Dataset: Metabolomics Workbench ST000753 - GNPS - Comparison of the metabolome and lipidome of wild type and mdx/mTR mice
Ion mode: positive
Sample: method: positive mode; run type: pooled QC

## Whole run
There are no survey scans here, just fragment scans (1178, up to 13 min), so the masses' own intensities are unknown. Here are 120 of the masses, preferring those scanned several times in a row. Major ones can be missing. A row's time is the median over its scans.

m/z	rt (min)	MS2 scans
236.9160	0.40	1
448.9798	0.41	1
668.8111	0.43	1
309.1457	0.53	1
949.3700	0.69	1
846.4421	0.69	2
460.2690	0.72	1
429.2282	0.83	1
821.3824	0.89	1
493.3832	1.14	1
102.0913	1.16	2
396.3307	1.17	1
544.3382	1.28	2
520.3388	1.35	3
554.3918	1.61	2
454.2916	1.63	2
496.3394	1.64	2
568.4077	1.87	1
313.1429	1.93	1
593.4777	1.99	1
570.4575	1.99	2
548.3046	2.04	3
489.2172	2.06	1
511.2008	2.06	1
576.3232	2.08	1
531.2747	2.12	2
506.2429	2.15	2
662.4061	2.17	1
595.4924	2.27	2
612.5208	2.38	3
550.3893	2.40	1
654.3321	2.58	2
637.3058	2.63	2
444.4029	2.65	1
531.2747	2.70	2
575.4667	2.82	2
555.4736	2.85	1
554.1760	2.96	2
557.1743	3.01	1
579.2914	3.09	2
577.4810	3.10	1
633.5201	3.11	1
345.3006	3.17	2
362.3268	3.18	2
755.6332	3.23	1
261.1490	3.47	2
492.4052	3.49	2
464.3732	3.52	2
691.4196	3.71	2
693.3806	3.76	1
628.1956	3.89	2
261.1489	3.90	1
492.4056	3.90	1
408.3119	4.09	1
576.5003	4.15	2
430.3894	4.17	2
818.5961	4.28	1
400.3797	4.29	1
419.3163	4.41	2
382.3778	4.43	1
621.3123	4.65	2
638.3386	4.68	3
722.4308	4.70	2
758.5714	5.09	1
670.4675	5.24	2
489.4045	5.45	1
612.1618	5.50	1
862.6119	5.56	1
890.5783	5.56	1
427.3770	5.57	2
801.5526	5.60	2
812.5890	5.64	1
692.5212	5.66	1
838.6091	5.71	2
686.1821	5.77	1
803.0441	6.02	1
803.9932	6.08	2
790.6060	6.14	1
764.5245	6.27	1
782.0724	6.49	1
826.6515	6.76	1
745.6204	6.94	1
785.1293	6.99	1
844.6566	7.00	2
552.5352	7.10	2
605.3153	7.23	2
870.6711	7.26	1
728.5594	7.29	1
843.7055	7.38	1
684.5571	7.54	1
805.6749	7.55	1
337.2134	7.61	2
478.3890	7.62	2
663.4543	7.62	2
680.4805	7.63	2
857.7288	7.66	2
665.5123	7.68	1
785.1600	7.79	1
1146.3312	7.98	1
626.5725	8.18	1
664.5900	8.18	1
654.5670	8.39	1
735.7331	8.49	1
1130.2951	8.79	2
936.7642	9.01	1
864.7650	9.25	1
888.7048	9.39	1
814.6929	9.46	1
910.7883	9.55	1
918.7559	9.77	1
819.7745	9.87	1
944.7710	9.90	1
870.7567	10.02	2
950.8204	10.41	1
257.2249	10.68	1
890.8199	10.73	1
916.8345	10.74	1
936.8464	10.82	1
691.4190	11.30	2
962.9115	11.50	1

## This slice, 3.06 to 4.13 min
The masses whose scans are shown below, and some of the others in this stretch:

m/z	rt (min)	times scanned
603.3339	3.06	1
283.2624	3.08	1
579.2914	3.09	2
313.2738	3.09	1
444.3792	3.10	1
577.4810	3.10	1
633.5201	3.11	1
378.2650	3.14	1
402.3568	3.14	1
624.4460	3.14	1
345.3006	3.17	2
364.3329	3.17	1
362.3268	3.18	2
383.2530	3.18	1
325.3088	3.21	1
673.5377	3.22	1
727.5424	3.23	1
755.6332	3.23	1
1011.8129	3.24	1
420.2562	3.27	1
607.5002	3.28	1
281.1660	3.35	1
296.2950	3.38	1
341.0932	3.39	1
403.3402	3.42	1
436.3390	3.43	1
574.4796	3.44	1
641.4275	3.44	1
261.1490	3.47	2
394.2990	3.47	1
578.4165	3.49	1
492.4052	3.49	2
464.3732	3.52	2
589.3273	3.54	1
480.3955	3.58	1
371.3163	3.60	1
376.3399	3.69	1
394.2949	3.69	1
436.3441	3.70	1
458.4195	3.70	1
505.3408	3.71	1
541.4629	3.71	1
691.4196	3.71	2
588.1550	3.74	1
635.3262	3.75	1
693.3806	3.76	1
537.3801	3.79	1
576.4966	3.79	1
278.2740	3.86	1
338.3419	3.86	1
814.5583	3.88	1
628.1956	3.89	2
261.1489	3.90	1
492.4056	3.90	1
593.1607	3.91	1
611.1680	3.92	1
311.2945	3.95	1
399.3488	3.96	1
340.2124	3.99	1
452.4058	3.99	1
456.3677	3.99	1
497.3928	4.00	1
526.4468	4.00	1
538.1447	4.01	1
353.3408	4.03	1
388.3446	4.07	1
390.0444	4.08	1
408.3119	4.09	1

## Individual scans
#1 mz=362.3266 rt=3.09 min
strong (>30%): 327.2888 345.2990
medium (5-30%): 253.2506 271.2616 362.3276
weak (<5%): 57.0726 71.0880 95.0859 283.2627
Probably MG 17:0, C20H40O4, as [M+NH4]+. (p = 0.83).
Peak assignments:
362.3276 C20H44NO4+ (precursor)
345.2990 C20H41O4+ (NH3 lost)
327.2888 C20H39O3+ (H2O + NH3 lost)
271.2616 C17H35O2+ (C3H9NO2 lost)
253.2506 C17H33O+

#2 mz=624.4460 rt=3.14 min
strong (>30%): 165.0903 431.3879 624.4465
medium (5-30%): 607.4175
Ion C35H62NO8+, likely [M+NH4]+ of C35H58O8; structure open. (p = 1.00). Likely class: Prenol lipids.
Peak assignments:
624.4465 C35H62NO8+ (precursor)
607.4175 C35H59O8+ (NH3 lost)
431.3879 C29H51O2+
165.0903 C10H13O2+
Candidates for C35H58O8 [M+NH4]+, with the chance of each:
Cc1c(C)c2c(c(C)c1OC1OC(C(=O)O)C(O)C(O)C1O)CCC(C)(CCCC(C)CCCC(C)CCCC(C)C)O2 (in silico) 0.23
other 0.77

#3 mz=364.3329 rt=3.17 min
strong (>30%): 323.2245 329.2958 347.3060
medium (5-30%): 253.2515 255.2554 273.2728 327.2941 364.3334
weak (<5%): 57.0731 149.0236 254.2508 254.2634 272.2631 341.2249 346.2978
Neutral losses: NH3 to 347.3060, H2O + NH3 to 329.2958.

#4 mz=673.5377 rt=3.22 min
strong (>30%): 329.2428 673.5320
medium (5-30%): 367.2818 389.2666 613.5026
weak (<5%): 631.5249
Formula candidates: C37H73N2O8+ 0.18.

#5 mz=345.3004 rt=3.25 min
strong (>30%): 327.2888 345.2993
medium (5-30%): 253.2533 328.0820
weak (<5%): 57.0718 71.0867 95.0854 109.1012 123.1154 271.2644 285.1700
Appears at about the same time as scan 1, and the two masses fit one molecule, C20H40O4, as [M+NH4]+ there and [M+H]+ here. The ion is then C20H41O4+.
Peak assignments:
345.2993 C20H41O4+ (precursor)
327.2888 C20H39O3+ (H2O lost)
271.2644 C17H35O2+ (C3H6O2 lost)
253.2533 C17H33O+ (C3H8O3 lost)

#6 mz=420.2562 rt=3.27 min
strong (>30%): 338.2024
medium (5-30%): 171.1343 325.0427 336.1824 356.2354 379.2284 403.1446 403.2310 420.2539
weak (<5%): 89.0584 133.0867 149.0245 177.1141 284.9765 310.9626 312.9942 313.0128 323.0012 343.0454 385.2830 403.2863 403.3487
Neutral losses: NH3 to 403.2310.

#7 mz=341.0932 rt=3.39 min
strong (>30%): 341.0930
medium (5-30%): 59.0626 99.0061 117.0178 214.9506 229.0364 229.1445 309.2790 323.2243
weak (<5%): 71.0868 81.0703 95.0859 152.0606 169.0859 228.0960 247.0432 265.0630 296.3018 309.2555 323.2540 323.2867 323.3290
By mass alone: 95.0859 C7H11+, 81.0703 C6H9+.

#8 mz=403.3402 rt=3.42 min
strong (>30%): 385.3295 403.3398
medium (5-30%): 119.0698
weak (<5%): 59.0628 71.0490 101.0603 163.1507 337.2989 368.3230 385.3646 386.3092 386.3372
Tentatively [3-hydroxy-2,2-bis(hydroxymethyl)propyl] octadecanoate, CCCCCCCCCCCCCCCCCC(=O)OCC(CO)(CO)CO or a related isomer (C23H46O5, [M+H]+). (p = 0.51). Likely class: Fatty Acyls.
Peak assignments:
403.3398 C23H47O5+ (precursor)
385.3295 C23H45O4+ (H2O lost)
119.0698 C5H11O3+
Candidates for C23H46O5 [M+H]+, with the chance of each:
[3-hydroxy-2,2-bis(hydroxymethyl)propyl] octadecanoate, CCCCCCCCCCCCCCCCCC(=O)OCC(CO)(CO)CO 0.22
CC(CCC(C(=O)OCC(CO)(CO)CO)C(C)CC(C)(C)C)CC(C)(C)C 0.06
other 0.72

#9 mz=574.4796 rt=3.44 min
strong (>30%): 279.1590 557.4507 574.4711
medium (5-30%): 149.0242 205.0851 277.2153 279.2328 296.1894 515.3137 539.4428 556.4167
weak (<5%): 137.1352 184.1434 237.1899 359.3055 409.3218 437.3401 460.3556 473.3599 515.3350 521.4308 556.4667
Neutral losses: NH3 to 557.4507, H2O + NH3 to 539.4428. Formula candidates: C34H65NNaO4+ 0.09.

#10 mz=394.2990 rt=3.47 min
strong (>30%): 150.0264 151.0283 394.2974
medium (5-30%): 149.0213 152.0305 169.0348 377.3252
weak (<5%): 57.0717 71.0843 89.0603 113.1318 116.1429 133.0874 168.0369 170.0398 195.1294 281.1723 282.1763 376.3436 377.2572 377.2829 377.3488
By mass alone: 116.1429 C7H18N+, 113.1318 C8H17+, 89.0603 C4H9O2+.

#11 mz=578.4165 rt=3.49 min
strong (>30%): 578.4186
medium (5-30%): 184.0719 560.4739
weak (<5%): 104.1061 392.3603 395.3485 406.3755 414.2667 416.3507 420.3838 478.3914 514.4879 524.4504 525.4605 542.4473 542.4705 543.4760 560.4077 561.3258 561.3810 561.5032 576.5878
Level 3: LPC 22:1 | C30H60NO7P | [M+H]+.
Peak assignments:
578.4186 C30H61NO7P+ (precursor)
560.4077 C30H59NO6P+ (H2O lost)
478.3914 C29H52NO4+
420.3838 C27H50NO2+
416.3507 C27H46NO2+
184.0719 C5H15NO4P+
104.1061 C5H14NO+

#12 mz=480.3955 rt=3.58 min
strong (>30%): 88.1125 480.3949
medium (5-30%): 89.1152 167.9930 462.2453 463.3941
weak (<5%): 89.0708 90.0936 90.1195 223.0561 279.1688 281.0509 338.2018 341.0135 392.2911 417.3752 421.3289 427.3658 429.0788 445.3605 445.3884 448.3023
By mass alone: 89.0708 C3H9N2O+, 88.1125 C5H14N+.

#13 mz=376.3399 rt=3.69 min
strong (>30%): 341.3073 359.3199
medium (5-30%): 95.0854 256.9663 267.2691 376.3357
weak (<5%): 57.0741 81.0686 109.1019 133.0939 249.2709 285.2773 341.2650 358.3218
Best ion formula, uncertain: C21H46NO4+. This ion alone may not settle the call.

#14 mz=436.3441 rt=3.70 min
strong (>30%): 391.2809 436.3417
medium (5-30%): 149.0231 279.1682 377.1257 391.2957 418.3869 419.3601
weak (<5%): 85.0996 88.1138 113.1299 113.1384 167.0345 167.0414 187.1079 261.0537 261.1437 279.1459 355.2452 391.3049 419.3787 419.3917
The ion is C26H46NO4+. This scan alone may not settle the call.

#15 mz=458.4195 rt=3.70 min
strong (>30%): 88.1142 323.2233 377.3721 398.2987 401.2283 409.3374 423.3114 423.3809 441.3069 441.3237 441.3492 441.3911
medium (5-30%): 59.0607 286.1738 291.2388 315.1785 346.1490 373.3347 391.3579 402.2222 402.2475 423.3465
Neutral losses: NH3 to 441.3911, H2O + NH3 to 423.3809. By mass alone: 59.0607 C2H7N2+.

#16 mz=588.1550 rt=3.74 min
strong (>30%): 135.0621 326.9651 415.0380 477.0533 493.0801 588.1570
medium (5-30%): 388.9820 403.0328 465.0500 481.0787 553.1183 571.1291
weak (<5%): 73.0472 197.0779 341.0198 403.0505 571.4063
Neutral losses: NH3 to 571.1291, H2O + NH3 to 553.1183.

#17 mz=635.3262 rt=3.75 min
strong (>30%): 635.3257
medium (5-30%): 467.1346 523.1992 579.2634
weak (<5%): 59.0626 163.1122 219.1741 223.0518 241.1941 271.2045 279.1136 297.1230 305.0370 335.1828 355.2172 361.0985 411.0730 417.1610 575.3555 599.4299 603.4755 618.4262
Neutral losses: C4H8 to 579.2634. By mass alone: 163.1122 C11H15O+. Formula candidates: C34H53O7P2+ 0.12.

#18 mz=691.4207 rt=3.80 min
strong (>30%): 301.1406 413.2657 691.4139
Best ion formula, uncertain: C40H60NaO8+. This scan alone may not settle the call. (p = 0.87).
Peak assignments:
691.4139 C40H60NaO8+ (precursor)
301.1406 C16H22NaO4+

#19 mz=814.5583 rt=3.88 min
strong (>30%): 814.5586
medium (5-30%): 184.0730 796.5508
Ion C44H81NO10P+, likely [M+H]+ of C44H80NO10P; structure open. (p = 0.95). Likely class: Glycerophospholipids.
Peak assignments:
814.5586 C44H81NO10P+ (precursor)
796.5508 C44H79NO9P+ (H2O lost)
184.0730 C5H15NO4P+

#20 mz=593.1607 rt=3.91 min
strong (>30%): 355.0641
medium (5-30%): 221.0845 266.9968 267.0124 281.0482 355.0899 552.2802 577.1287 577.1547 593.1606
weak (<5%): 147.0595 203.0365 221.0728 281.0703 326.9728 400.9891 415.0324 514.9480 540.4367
Likely siloxane background ion. (p = 0.95)

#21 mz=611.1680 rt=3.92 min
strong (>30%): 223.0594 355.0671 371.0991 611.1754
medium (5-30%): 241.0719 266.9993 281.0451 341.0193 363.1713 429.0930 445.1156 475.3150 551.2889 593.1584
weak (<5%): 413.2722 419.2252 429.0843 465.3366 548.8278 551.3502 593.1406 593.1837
Likely siloxane background ion. (p = 0.95)

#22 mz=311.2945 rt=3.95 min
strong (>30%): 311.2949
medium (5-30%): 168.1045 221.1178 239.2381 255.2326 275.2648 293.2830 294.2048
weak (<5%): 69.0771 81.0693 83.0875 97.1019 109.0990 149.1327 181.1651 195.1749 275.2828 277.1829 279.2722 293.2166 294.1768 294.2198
Best ion formula, uncertain: C20H39O2+.

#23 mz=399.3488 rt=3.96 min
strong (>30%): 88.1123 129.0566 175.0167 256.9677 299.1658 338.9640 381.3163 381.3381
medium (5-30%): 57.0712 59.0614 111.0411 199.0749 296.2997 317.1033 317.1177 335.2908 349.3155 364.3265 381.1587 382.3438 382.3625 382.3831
Neutral losses: H2O to 381.3381. By mass alone: 88.1123 C5H14N+, 59.0614 C2H7N2+.

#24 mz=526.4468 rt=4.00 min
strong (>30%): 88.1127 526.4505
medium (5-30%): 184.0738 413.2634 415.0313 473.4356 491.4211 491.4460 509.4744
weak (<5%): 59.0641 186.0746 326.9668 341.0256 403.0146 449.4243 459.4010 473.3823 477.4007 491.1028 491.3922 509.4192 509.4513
Neutral losses: NH3 to 509.4192. By mass alone: 88.1127 C5H14N+.

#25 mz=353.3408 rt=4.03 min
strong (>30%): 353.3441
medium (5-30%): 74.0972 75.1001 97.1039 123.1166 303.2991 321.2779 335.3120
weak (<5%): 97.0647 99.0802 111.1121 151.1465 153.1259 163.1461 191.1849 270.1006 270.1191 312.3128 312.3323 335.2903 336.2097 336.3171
By mass alone: 123.1166 C9H15+, 74.0972 C4H12N+.

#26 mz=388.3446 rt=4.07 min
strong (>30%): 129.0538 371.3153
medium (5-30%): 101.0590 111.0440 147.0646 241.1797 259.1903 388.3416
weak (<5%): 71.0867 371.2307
Likely Di(2-ethylhexyl) adipate, CCCCC(CC)COC(=O)CCCCC(=O)OCC(CC)CCCC (C22H42O4, [M+NH4]+). (p = 0.85). Likely class: Fatty Acyls.
Peak assignments:
388.3416 C22H46NO4+ (precursor)
371.3153 C22H43O4+ (NH3 lost)
259.1903 C14H27O4+ (piece *OC(=O)CCCCC(=O)OCC(CC)CCCC)
147.0646 C6H11O4+
129.0538 C6H9O3+
111.0440 C6H7O2+
101.0590 C5H9O2+
Candidates for C22H42O4 [M+NH4]+, with the chance of each:
Di(2-ethylhexyl) adipate, CCCCC(CC)COC(=O)CCCCC(=O)OCC(CC)CCCC 0.85
Dioctyl adipate, CCCCCCCCOC(=O)CCCCC(=O)OCCCCCCCC 0.07
other 0.08

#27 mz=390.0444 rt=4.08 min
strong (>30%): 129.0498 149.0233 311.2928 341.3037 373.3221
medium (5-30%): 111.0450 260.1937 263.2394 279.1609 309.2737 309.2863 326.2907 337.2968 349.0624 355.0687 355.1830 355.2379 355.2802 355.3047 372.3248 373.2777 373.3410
By mass alone: 111.0450 C6H7O2+.

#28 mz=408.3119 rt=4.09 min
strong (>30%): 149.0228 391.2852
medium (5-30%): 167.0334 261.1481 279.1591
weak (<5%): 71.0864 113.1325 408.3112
Ion C24H42NO4+, likely [M+NH4]+ of C24H38O4; structure open. (p = 0.87). Likely class: Benzene and substituted derivatives.
Peak assignments:
408.3112 C24H42NO4+ (precursor)
391.2852 C24H39O4+ (NH3 lost)
279.1591 C16H23O4+
167.0334 C8H7O4+
149.0228 C8H5O3+

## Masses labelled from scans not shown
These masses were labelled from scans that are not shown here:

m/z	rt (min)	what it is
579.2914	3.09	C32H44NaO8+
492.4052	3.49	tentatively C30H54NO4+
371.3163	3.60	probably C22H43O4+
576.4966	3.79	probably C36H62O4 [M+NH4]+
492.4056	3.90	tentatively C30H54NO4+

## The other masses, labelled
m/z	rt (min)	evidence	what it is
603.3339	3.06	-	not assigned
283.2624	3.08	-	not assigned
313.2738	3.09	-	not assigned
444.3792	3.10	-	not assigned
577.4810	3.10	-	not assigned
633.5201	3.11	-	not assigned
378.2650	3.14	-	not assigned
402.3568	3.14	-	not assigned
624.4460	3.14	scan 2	probably C35H58O8 [M+NH4]+
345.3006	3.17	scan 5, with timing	probably [M+H]+ of the molecule that gives 362.3268 (likely MG 17:0)
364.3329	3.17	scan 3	not assigned
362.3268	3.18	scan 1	likely MG 17:0, C20H40O4 [M+NH4]+
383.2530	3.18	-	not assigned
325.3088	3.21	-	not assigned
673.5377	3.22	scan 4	not assigned
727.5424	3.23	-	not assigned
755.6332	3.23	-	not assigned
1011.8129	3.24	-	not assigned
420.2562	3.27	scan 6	not assigned
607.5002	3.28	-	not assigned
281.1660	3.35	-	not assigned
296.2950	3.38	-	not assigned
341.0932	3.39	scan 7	not assigned
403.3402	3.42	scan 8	tentatively [3-hydroxy-2,2-bis(hydroxymethyl)propyl] octadecanoate or an isomer, C23H46O5 [M+H]+, usually a lab contaminant
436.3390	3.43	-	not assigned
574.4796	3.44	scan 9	not assigned
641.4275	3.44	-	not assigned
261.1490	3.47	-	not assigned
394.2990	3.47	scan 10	not assigned
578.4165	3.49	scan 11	LPC 22:1, C30H60NO7P [M+H]+
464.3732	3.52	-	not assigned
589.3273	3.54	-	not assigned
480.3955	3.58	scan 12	not assigned
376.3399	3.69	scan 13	tentatively C21H46NO4+
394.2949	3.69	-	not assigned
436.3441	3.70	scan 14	probably C26H46NO4+
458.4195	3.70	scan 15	not assigned
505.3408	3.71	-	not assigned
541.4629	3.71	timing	probably [M+H-H2O]+ of the molecule that gives 576.4966 (C36H62O4)
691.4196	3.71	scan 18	tentatively C40H60NaO8+
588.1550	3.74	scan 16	not assigned
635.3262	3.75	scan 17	not assigned
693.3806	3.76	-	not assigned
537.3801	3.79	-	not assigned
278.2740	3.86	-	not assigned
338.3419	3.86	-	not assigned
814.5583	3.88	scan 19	probably C44H80NO10P [M+H]+
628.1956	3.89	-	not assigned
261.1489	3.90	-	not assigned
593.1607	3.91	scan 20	probably a siloxane background ion
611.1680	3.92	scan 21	probably a siloxane background ion
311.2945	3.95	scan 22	tentatively C20H39O2+
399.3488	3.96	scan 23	not assigned
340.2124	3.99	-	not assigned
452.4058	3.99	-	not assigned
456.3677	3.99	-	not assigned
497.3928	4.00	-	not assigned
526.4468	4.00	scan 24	not assigned
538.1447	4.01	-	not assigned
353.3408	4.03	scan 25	not assigned
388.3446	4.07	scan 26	likely Di(2-ethylhexyl) adipate, C22H42O4 [M+NH4]+, usually a lab contaminant
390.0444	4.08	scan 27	not assigned
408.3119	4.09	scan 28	probably C24H38O4 [M+NH4]+

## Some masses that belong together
- At 3.18 min, 2 masses probably come from one molecule, likely MG 17:0 (C20H40O4): 362.3268 [M+NH4]+ and 345.3006 [M+H]+.
- At 3.79 min, 2 masses probably come from one molecule, C36H62O4: 576.4966 [M+NH4]+ and 541.4629 [M+H-H2O]+.